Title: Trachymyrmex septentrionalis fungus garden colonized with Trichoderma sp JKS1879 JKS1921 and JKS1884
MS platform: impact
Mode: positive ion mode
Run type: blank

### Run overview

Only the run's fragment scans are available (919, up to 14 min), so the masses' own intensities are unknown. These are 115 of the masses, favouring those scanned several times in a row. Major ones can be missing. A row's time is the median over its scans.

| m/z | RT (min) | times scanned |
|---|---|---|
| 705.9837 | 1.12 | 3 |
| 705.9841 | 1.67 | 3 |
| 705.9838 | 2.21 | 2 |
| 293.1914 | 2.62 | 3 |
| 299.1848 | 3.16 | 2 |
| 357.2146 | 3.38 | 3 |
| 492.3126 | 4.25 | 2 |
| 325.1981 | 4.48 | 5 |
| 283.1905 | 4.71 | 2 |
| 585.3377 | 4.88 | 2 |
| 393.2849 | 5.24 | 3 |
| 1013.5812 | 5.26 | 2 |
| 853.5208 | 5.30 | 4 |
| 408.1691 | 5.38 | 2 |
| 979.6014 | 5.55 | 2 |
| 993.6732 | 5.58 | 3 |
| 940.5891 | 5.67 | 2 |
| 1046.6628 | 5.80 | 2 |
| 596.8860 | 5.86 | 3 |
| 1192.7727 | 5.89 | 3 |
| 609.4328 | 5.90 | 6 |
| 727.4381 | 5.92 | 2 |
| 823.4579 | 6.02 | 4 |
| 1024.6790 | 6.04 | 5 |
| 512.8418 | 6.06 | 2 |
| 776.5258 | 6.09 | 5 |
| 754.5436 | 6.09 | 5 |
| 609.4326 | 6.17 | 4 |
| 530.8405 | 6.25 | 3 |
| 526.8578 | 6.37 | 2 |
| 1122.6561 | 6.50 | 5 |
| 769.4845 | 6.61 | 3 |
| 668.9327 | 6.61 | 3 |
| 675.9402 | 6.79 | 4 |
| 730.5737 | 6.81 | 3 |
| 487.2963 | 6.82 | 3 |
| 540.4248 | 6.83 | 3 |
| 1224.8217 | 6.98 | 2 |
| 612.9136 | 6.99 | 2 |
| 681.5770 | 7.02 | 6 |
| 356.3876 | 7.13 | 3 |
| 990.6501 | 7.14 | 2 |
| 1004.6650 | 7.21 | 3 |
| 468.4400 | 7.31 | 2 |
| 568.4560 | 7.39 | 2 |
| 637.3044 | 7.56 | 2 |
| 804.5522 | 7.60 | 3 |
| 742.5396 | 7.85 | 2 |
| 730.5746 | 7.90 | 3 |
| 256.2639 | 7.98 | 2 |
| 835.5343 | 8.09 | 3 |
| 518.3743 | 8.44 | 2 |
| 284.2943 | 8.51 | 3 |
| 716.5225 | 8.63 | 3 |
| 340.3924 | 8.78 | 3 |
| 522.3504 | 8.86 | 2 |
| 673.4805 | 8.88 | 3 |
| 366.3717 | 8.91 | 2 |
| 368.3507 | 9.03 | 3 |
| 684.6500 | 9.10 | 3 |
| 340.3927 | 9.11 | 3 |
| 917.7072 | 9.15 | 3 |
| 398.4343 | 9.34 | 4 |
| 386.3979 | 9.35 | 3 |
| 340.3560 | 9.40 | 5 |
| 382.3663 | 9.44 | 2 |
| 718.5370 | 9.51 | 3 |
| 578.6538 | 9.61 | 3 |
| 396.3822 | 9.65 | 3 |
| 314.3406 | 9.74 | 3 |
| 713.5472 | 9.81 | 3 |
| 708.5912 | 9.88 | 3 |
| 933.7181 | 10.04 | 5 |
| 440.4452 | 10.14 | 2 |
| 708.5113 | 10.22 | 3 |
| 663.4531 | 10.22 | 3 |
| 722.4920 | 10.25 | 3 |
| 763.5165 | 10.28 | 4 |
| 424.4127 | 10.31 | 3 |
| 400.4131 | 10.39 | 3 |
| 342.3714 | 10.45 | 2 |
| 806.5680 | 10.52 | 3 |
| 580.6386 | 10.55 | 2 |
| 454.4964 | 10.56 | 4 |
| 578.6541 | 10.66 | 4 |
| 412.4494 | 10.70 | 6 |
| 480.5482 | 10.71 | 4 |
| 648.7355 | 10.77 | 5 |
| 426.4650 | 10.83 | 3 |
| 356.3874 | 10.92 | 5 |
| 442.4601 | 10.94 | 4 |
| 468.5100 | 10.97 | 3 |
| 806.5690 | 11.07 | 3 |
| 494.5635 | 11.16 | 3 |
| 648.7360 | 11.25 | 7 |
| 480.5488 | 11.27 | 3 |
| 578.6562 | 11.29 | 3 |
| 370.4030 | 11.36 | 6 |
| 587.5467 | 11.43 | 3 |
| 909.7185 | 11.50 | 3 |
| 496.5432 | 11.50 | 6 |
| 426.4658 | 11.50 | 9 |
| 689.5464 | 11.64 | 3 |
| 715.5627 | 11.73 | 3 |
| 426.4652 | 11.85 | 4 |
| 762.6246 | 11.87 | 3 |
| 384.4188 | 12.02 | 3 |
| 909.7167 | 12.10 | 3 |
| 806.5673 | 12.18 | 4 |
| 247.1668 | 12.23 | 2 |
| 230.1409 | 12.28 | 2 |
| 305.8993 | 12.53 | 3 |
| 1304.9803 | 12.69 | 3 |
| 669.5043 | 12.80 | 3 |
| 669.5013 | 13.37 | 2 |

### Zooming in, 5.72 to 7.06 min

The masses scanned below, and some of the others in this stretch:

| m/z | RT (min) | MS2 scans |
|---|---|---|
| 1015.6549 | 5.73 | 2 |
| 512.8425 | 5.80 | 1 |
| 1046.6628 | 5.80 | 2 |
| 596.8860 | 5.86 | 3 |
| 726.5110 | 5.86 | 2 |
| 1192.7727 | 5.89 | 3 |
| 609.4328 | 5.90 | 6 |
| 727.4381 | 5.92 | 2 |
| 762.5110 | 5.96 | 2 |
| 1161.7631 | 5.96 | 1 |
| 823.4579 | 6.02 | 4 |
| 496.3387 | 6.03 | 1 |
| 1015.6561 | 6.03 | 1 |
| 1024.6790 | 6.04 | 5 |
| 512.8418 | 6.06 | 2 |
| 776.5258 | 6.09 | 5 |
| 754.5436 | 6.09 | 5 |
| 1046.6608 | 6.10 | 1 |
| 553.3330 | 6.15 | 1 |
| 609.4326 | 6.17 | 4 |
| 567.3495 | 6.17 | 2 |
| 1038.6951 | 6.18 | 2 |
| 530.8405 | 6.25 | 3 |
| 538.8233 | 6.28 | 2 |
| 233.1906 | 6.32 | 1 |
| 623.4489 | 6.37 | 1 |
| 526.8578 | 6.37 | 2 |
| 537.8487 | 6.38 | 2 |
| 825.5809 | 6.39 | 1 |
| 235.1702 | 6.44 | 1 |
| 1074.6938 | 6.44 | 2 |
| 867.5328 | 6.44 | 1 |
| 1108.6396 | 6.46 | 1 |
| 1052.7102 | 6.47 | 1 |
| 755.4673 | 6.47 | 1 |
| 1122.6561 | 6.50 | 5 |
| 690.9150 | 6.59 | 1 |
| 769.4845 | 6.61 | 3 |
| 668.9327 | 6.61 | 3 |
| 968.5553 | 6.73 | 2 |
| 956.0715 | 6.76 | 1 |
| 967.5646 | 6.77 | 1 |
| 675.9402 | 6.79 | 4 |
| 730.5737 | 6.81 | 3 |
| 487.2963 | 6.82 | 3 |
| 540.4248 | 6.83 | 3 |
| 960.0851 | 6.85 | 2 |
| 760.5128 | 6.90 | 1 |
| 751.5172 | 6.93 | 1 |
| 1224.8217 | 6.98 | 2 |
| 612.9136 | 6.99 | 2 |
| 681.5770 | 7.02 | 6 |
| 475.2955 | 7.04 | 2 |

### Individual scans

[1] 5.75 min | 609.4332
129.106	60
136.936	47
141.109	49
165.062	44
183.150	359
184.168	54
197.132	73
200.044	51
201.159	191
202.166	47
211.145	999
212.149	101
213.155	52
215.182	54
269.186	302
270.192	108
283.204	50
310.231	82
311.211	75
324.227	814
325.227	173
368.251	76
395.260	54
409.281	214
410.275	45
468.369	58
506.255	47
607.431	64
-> C31H57N6O6+; most likely C31H56N6O6 as [M+H]+. No structure assigned.
Peak formulas, by exact mass:
m/z 368.251 C14H34N5O6+
m/z 324.227 C12H30N5O5+
m/z 283.204 C15H27N2O3+
m/z 270.192 C12H24N5O2+
m/z 215.182 C16H23+
m/z 211.145 C11H19N2O2+
m/z 202.166 C8H20N5O+
m/z 183.150 C10H19N2O+
Chance of each structure for C31H56N6O6 [M+H]+:
CCC(C)C(NC(=O)C1CCCN1)C(=O)NC(CC(C)C)C(=O)NC(C)(C)C(=O)N1CCCC1C(=O)NC(CO)C(C)C (0.12)
not listed (0.88)

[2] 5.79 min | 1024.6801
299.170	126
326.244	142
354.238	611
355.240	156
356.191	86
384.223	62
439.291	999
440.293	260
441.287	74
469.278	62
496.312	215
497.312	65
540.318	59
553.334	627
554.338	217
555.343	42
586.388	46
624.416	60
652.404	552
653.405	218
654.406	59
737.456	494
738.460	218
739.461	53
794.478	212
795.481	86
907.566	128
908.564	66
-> Best ion formula, uncertain: C49H90N11O12+.
Peak formulas, by exact mass:
m/z 908.564 C42H74N11O11+ (C7H16O lost)
m/z 907.566 C43H75N10O11+ (C6H15NO lost)

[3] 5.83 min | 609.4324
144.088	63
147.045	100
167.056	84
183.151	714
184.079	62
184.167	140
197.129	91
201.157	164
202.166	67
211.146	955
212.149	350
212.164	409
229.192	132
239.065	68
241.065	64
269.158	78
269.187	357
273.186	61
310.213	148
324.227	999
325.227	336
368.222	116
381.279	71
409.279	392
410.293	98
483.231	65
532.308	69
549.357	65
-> C31H57N6O6+; most likely C31H56N6O6 as [M+H]+. No structure assigned.
Peak formulas, by exact mass:
m/z 410.293 C23H40NO5+ (C8H17N5O lost)
m/z 409.279 C16H37N6O6+
m/z 381.279 C21H37N2O4+
m/z 368.222 C18H30N3O5+
m/z 324.227 C12H30N5O5+
m/z 273.186 C18H25O2+
m/z 269.187 C14H25N2O3+
m/z 269.158 C7H21N6O5+
m/z 229.192 C12H25N2O2+
m/z 211.146 C11H19N2O2+
m/z 197.129 C10H17N2O2+
m/z 183.151 C10H19N2O+
m/z 167.056 C5H11O6+
m/z 147.045 C9H7O2+
Chance of each structure for C31H56N6O6 [M+H]+:
CCC(C)C(NC(=O)C1CCCN1)C(=O)NC(CC(C)C)C(=O)NC(C)(C)C(=O)N1CCCC1C(=O)NC(CO)C(C)C (0.12)
not listed (0.88)

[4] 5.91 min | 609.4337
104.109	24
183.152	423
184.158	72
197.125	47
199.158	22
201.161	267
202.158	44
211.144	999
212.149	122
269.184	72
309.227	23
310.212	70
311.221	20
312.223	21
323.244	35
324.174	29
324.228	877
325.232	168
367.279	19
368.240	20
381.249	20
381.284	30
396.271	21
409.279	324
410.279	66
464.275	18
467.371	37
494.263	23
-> C31H57N6O6+; most likely C31H56N6O6 as [M+H]+. No structure assigned.
Peak formulas, by exact mass:
m/z 410.279 C20H36N5O4+ (C11H21NO2 lost)
m/z 409.279 C16H37N6O6+
m/z 269.184 C9H25N4O5+
m/z 211.144 C11H19N2O2+
m/z 201.161 C10H21N2O2+
m/z 197.125 C5H17N4O4+
Chance of each structure for C31H56N6O6 [M+H]+:
CCC(C)C(NC(=O)C1CCCN1)C(=O)NC(CC(C)C)C(=O)NC(C)(C)C(=O)N1CCCC1C(=O)NC(CO)C(C)C (0.13)
not listed (0.87)

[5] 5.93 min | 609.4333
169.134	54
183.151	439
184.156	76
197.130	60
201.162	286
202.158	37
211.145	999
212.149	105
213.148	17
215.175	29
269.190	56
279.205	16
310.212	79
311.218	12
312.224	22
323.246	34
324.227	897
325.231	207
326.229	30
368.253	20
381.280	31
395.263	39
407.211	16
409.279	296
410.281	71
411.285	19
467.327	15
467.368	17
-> C31H57N6O6+; most likely C31H56N6O6 as [M+H]+. No structure assigned.
Peak formulas, by exact mass:
m/z 409.279 C16H37N6O6+
m/z 324.227 C12H30N5O5+
m/z 211.145 C11H19N2O2+
m/z 201.162 C10H21N2O2+
m/z 197.130 C10H17N2O2+
m/z 183.151 C10H19N2O+
m/z 169.134 C9H17N2O+
Chance of each structure for C31H56N6O6 [M+H]+:
CCC(C)C(NC(=O)C1CCCN1)C(=O)NC(CC(C)C)C(=O)NC(C)(C)C(=O)N1CCCC1C(=O)NC(CO)C(C)C (0.13)
not listed (0.87)

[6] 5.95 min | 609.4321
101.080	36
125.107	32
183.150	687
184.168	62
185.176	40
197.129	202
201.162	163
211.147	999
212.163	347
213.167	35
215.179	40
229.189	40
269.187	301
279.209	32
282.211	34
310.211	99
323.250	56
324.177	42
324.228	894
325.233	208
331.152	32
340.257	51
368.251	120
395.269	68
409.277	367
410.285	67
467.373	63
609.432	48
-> C31H57N6O6+; most likely C31H56N6O6 as [M+H]+. No structure assigned.
Peak formulas, by exact mass:
m/z 609.432 C31H57N6O6+ (precursor)
m/z 409.277 C16H37N6O6+
m/z 395.269 C20H35N4O4+
m/z 368.251 C14H34N5O6+
m/z 340.257 C13H34N5O5+
m/z 324.177 C24H22N+
m/z 323.250 C22H31N2+
m/z 310.211 C11H28N5O5+
m/z 269.187 C14H25N2O3+
m/z 215.179 C16H23+
m/z 211.147 C11H19N2O2+
m/z 201.162 C10H21N2O2+
m/z 197.129 C10H17N2O2+
m/z 183.150 C10H19N2O+
Chance of each structure for C31H56N6O6 [M+H]+:
CCC(C)C(NC(=O)C1CCCN1)C(=O)NC(CC(C)C)C(=O)NC(C)(C)C(=O)N1CCCC1C(=O)NC(CO)C(C)C (0.12)
not listed (0.88)

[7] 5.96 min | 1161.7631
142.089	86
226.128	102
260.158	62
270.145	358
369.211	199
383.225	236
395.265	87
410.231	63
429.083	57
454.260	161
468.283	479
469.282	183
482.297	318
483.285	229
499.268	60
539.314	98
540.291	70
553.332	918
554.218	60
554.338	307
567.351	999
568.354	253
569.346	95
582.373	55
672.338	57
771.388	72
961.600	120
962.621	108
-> C57H101N12O13+; most likely C57H100N12O13 as [M+H]+. No structure assigned.

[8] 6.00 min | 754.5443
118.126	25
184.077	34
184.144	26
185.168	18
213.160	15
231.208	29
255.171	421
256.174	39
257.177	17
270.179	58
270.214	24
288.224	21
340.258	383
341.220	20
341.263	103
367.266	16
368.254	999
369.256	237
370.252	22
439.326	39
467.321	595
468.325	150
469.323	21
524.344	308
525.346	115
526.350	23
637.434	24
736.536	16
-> [M+H]+ of C38H71N7O8; a weak lead is Hypocrin NPDG C, CCCCCCCC(=O)NC(C)(C)C(=O)NCC(=O)NC(CC(C)C)C(=O)NC(C)(C)C(=O)NCC(=O)NC(C(=O)NC(CO)CC(C)C)C(C)CC or something close to it.
Peak formulas, by exact mass:
m/z 467.321 C19H43N6O7+
m/z 340.258 C13H34N5O5+
m/z 270.179 C8H24N5O5+
m/z 255.171 C13H23N2O3+

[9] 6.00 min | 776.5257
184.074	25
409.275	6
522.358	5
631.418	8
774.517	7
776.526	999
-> Comes out with scan 8, and together they fit one molecule, C38H71N7O8, as [M+H]+ there and [M+Na]+ here. Going by this scan only: Fragments are those of a phosphatidylcholine. Mass fits PC 36:7, C44H74NO8P, as [M+H]+. Sum composition; the individual chains are not resolved.
Peak formulas, by exact mass:
m/z 776.526 C44H75NO8P+ (precursor)
m/z 631.418 C37H60O6P+ (C7H15NO2 lost)
m/z 184.074 C5H15NO4P+

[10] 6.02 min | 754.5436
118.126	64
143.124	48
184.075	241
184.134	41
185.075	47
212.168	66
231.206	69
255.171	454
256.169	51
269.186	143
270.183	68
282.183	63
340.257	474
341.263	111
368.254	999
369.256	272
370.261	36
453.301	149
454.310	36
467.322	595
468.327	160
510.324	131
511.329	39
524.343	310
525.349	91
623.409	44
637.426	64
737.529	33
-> [M+H]+ of C38H71N7O8; a weak lead is Hypocrin NPDG C, CCCCCCCC(=O)NC(C)(C)C(=O)NCC(=O)NC(CC(C)C)C(=O)NC(C)(C)C(=O)NCC(=O)NC(C(=O)NC(CO)CC(C)C)C(C)CC or something close to it.
Peak formulas, by exact mass:
m/z 623.409 C32H55N4O8+ (C6H17N3 lost)
m/z 453.301 C24H41N2O6+
m/z 340.257 C13H34N5O5+
m/z 282.183 C14H24N3O3+
m/z 270.183 C13H24N3O3+
m/z 255.171 C13H23N2O3+
m/z 184.134 C10H18NO2+

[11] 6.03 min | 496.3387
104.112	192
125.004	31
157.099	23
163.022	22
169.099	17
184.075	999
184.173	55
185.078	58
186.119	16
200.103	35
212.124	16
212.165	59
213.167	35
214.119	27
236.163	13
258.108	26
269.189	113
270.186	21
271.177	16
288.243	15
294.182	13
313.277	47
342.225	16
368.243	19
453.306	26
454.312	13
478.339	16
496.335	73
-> Best ion formula, uncertain: C24H51NO7P+. Likely class: Glycerophospholipids. This ion alone may not settle the call.
Peak formulas, by exact mass:
m/z 313.277 C19H37O3+ (C5H14NO4P lost)
m/z 269.189 C12H30O4P+
m/z 212.165 C12H22NO2+
m/z 184.075 C5H15NO4P+

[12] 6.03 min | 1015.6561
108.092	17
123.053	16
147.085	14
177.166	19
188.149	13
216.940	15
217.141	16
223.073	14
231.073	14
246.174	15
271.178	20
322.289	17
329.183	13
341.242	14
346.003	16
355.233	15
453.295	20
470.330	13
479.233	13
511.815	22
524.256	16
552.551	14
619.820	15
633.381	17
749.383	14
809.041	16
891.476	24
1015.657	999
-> Best ion formula, uncertain: C49H88N10NaO11+. This ion alone may not settle the call.
Peak formulas, by exact mass:
m/z 1015.657 C49H88N10NaO11+ (precursor)
m/z 177.166 C13H21+

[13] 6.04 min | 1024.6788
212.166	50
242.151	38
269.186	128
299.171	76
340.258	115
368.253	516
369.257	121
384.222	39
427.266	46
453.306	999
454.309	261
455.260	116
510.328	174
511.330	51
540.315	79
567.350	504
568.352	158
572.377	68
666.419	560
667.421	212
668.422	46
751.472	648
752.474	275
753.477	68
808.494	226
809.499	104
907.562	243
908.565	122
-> [M+H]+ of C49H89N11O12; probably Hypocrin NPDG D, CCCCCCCC(=O)NC(C)(C)C(=O)NCC(=O)NC(C(=O)NC(C)(C)C(=O)NCC(=O)NCC(=O)NC(C(=O)NC(C)(C)C(=O)NCC(=O)NC(C(=O)NC(CO)CC(C)C)C(C)C)C(C)C)C(C)C or a near isomer.
Peak formulas, by exact mass:
m/z 212.166 C12H22NO2+

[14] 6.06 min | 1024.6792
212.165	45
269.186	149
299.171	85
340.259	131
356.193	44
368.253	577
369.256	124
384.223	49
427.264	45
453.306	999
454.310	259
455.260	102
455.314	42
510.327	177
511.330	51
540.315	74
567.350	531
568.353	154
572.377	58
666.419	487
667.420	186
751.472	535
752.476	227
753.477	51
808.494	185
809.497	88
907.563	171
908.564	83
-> [M+H]+ of C49H89N11O12; probably Hypocrin NPDG D, CCCCCCCC(=O)NC(C)(C)C(=O)NCC(=O)NC(C(=O)NC(C)(C)C(=O)NCC(=O)NCC(=O)NC(C(=O)NC(C)(C)C(=O)NCC(=O)NC(C(=O)NC(CO)CC(C)C)C(C)C)C(C)C)C(C)C or a near isomer.
Peak formulas, by exact mass:
m/z 907.563 C43H75N10O11+ (C6H15NO lost)
m/z 212.165 C12H22NO2+

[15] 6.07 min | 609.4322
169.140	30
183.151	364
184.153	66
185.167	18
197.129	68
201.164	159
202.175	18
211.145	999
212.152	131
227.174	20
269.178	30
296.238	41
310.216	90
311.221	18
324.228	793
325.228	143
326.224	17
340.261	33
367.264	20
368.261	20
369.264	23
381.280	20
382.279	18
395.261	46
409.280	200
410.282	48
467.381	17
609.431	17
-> C31H57N6O6+; most likely C31H56N6O6 as [M+H]+. No structure assigned.
Peak formulas, by exact mass:
m/z 609.431 C31H57N6O6+ (precursor)
m/z 395.261 C15H35N6O6+
m/z 296.238 C21H30N+
m/z 212.152 C9H18N5O+
m/z 211.145 C11H19N2O2+
m/z 201.164 C15H21+
m/z 197.129 C10H17N2O2+
m/z 183.151 C10H19N2O+
Chance of each structure for C31H56N6O6 [M+H]+:
CCC(C)C(NC(=O)C1CCCN1)C(=O)NC(CC(C)C)C(=O)NC(C)(C)C(=O)N1CCCC1C(=O)NC(CO)C(C)C (0.13)
not listed (0.87)

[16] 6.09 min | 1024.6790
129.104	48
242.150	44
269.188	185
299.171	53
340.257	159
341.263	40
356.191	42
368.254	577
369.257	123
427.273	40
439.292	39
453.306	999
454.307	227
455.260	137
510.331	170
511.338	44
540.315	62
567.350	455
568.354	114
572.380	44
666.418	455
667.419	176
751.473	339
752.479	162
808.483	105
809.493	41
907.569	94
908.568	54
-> [M+H]+ of C49H89N11O12; probably Hypocrin NPDG D, CCCCCCCC(=O)NC(C)(C)C(=O)NCC(=O)NC(C(=O)NC(C)(C)C(=O)NCC(=O)NCC(=O)NC(C(=O)NC(C)(C)C(=O)NCC(=O)NC(C(=O)NC(CO)CC(C)C)C(C)C)C(C)C)C(C)C or a near isomer.
Peak formulas, by exact mass:
m/z 908.568 C42H74N11O11+ (C7H16O lost)
m/z 907.569 C43H75N10O11+ (C6H15NO lost)
m/z 808.483 C39H66N7O11+
m/z 269.188 C14H25N2O3+

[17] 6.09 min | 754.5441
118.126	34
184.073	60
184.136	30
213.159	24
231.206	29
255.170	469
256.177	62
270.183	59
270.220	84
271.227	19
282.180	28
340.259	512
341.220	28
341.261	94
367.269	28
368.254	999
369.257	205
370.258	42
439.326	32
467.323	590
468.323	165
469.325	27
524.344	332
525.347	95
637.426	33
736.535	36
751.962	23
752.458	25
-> [M+H]+ of C38H71N7O8; a weak lead is Hypocrin NPDG C, CCCCCCCC(=O)NC(C)(C)C(=O)NCC(=O)NC(CC(C)C)C(=O)NC(C)(C)C(=O)NCC(=O)NC(C(=O)NC(CO)CC(C)C)C(C)CC or something close to it. Likely class: Polypeptides.
Peak formulas, by exact mass:
m/z 468.323 C23H42N5O5+
m/z 270.220 C14H28N3O2+
m/z 270.183 C13H24N3O3+
m/z 256.177 C11H22N5O2+

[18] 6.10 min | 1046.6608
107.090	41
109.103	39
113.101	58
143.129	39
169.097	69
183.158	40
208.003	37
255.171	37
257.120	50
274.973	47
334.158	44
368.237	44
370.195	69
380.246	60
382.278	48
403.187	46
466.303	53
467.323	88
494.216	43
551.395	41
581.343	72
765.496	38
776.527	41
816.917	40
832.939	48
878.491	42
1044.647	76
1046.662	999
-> Comes out with scan 13, and the two masses fit one molecule, C49H89N11O12, as [M+H]+ there and [M+Na]+ here. [M+Na]+ of C49H89N11O12; a weak lead is Hypocrin NPDG D, CCCCCCCC(=O)NC(C)(C)C(=O)NCC(=O)NC(C(=O)NC(C)(C)C(=O)NCC(=O)NCC(=O)NC(C(=O)NC(C)(C)C(=O)NCC(=O)NC(C(=O)NC(CO)CC(C)C)C(C)C)C(C)C)C(C)C or something close to it. This ion alone may not settle the call.
Peak formulas, by exact mass:
m/z 1046.662 C49H89N11NaO12+ (precursor)
m/z 878.491 C38H67N10NaO12+•
m/z 183.158 C7H20N4Na+
m/z 143.129 C6H15N4+

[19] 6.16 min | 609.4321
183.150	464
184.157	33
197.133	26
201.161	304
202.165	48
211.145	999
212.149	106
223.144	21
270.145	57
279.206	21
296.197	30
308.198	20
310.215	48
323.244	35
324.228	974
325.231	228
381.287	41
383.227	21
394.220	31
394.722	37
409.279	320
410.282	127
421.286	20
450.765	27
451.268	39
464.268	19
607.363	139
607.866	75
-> C31H57N6O6+; most likely C31H56N6O6 as [M+H]+. No structure assigned.
Peak formulas, by exact mass:
m/z 409.279 C16H37N6O6+
m/z 381.287 C20H37N4O3+
m/z 310.215 C16H28N3O3+
m/z 211.145 C11H19N2O2+
m/z 201.161 C10H21N2O2+
m/z 183.150 C10H19N2O+
Chance of each structure for C31H56N6O6 [M+H]+:
CCC(C)C(NC(=O)C1CCCN1)C(=O)NC(CC(C)C)C(=O)NC(C)(C)C(=O)N1CCCC1C(=O)NC(CO)C(C)C (0.13)
not listed (0.87)

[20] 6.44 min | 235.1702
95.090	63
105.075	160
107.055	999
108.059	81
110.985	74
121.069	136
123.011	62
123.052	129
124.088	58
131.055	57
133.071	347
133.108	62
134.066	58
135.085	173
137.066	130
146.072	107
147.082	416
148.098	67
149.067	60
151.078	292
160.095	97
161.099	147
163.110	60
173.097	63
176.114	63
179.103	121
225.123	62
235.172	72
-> Best ion formula, uncertain: C15H23O2+. This spectrum alone may not be enough to confirm it. Some main peaks are unassigned, so the spectrum may be mixed.

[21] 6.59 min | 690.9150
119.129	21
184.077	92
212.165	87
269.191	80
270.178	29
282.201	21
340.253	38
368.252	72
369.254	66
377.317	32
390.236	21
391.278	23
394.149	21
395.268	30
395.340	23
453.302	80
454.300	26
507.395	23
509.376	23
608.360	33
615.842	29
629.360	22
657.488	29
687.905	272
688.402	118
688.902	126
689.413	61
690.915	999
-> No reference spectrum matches. No formula scored well. Low-mass fragments fit 119.129 C4H15N4+.

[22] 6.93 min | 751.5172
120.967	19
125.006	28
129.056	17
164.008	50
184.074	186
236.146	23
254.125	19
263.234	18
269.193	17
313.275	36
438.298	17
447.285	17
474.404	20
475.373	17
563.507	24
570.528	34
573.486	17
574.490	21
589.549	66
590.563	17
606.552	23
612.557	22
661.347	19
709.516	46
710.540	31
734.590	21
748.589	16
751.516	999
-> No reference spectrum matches. No formula scored well. Mass differences fit C2H2O to 709.516.

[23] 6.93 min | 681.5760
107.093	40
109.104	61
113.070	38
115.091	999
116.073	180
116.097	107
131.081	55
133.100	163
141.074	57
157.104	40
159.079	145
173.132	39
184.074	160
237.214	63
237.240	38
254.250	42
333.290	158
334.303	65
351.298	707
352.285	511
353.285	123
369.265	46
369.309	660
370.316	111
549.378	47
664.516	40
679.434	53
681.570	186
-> Best ion formula, uncertain: C40H77N2O6+. This scan alone may not settle the call.

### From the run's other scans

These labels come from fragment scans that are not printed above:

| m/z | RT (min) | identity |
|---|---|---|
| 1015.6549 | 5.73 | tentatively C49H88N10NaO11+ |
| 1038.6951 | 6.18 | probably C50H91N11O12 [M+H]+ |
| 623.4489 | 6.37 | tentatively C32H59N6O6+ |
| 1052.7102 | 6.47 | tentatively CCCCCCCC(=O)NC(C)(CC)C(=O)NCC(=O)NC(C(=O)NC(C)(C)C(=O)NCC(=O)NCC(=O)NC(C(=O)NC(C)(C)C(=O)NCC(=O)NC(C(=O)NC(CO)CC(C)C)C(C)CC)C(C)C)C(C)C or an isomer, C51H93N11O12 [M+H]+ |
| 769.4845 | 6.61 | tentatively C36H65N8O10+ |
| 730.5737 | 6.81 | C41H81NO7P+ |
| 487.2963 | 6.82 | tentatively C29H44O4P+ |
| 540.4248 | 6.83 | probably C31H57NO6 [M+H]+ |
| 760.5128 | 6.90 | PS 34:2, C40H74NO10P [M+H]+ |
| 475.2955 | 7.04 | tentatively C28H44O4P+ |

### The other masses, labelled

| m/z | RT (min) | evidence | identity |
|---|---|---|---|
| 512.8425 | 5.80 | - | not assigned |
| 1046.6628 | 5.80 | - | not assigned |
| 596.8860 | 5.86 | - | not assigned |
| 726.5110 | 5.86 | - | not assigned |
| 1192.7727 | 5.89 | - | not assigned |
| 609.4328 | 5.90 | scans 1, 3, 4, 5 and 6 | probably C31H56N6O6 [M+H]+ |
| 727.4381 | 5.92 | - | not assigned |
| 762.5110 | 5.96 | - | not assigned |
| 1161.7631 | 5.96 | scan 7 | probably C57H100N12O13 [M+H]+ |
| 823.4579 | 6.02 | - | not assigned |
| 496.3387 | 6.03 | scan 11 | tentatively C24H51NO7P+ |
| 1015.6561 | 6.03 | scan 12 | tentatively C49H88N10NaO11+ |
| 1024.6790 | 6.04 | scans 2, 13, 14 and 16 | likely Hypocrin NPDG D or an isomer, C49H89N11O12 [M+H]+ |
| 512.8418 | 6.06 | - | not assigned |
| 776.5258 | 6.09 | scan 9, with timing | PC 36:7, C44H74NO8P [M+H]+, though it may just be [M+Na]+ of the molecule that gives 754.5436 (tentatively Hypocrin NPDG C or an isomer) |
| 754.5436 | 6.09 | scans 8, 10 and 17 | tentatively Hypocrin NPDG C or an isomer, C38H71N7O8 [M+H]+ |
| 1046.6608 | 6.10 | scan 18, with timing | probably [M+Na]+ of the molecule that gives 1024.6790 (likely Hypocrin NPDG D or an isomer) |
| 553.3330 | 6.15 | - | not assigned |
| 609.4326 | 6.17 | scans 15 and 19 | probably C31H56N6O6 [M+H]+ |
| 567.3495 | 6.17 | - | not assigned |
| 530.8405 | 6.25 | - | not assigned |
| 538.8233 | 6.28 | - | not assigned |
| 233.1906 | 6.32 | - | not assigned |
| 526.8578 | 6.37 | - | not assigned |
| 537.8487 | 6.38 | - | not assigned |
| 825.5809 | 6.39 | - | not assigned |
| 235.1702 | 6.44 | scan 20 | tentatively C15H23O2+ (the spectrum may be mixed) |
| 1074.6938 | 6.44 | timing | probably [M+Na]+ of the molecule that gives 1052.7102 (C51H93N11O12) |
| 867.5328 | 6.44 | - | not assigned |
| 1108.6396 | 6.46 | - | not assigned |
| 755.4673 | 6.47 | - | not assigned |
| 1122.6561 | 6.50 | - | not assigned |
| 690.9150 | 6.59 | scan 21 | not assigned |
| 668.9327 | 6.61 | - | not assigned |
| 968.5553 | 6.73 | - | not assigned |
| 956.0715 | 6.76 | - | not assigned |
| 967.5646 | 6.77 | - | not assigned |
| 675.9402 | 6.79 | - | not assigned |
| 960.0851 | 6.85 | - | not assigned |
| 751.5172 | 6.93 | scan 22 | not assigned |
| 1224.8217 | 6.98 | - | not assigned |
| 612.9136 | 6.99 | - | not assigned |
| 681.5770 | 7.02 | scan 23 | tentatively C40H77N2O6+ |

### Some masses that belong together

- At 6.04 min, 2 masses probably come from one molecule, likely Hypocrin NPDG D or an isomer (C49H89N11O12): 1024.6790 [M+H]+ and 1046.6608 [M+Na]+.
- At 6.47 min, 2 masses probably come from one molecule, tentatively CCCCCCCC(=O)NC(C)(CC)C(=O)NCC(=O)NC(C(=O)NC(C)(C)C(=O)NCC(=O)NCC(=O)NC(C(=O)NC(C)(C)C(=O)NCC(=O)NC(C(=O)NC(CO)CC(C)C)C(C)CC)C(C)C)C(C)C or an isomer (C51H93N11O12): 1052.7102 [M+H]+ and 1074.6938 [M+Na]+.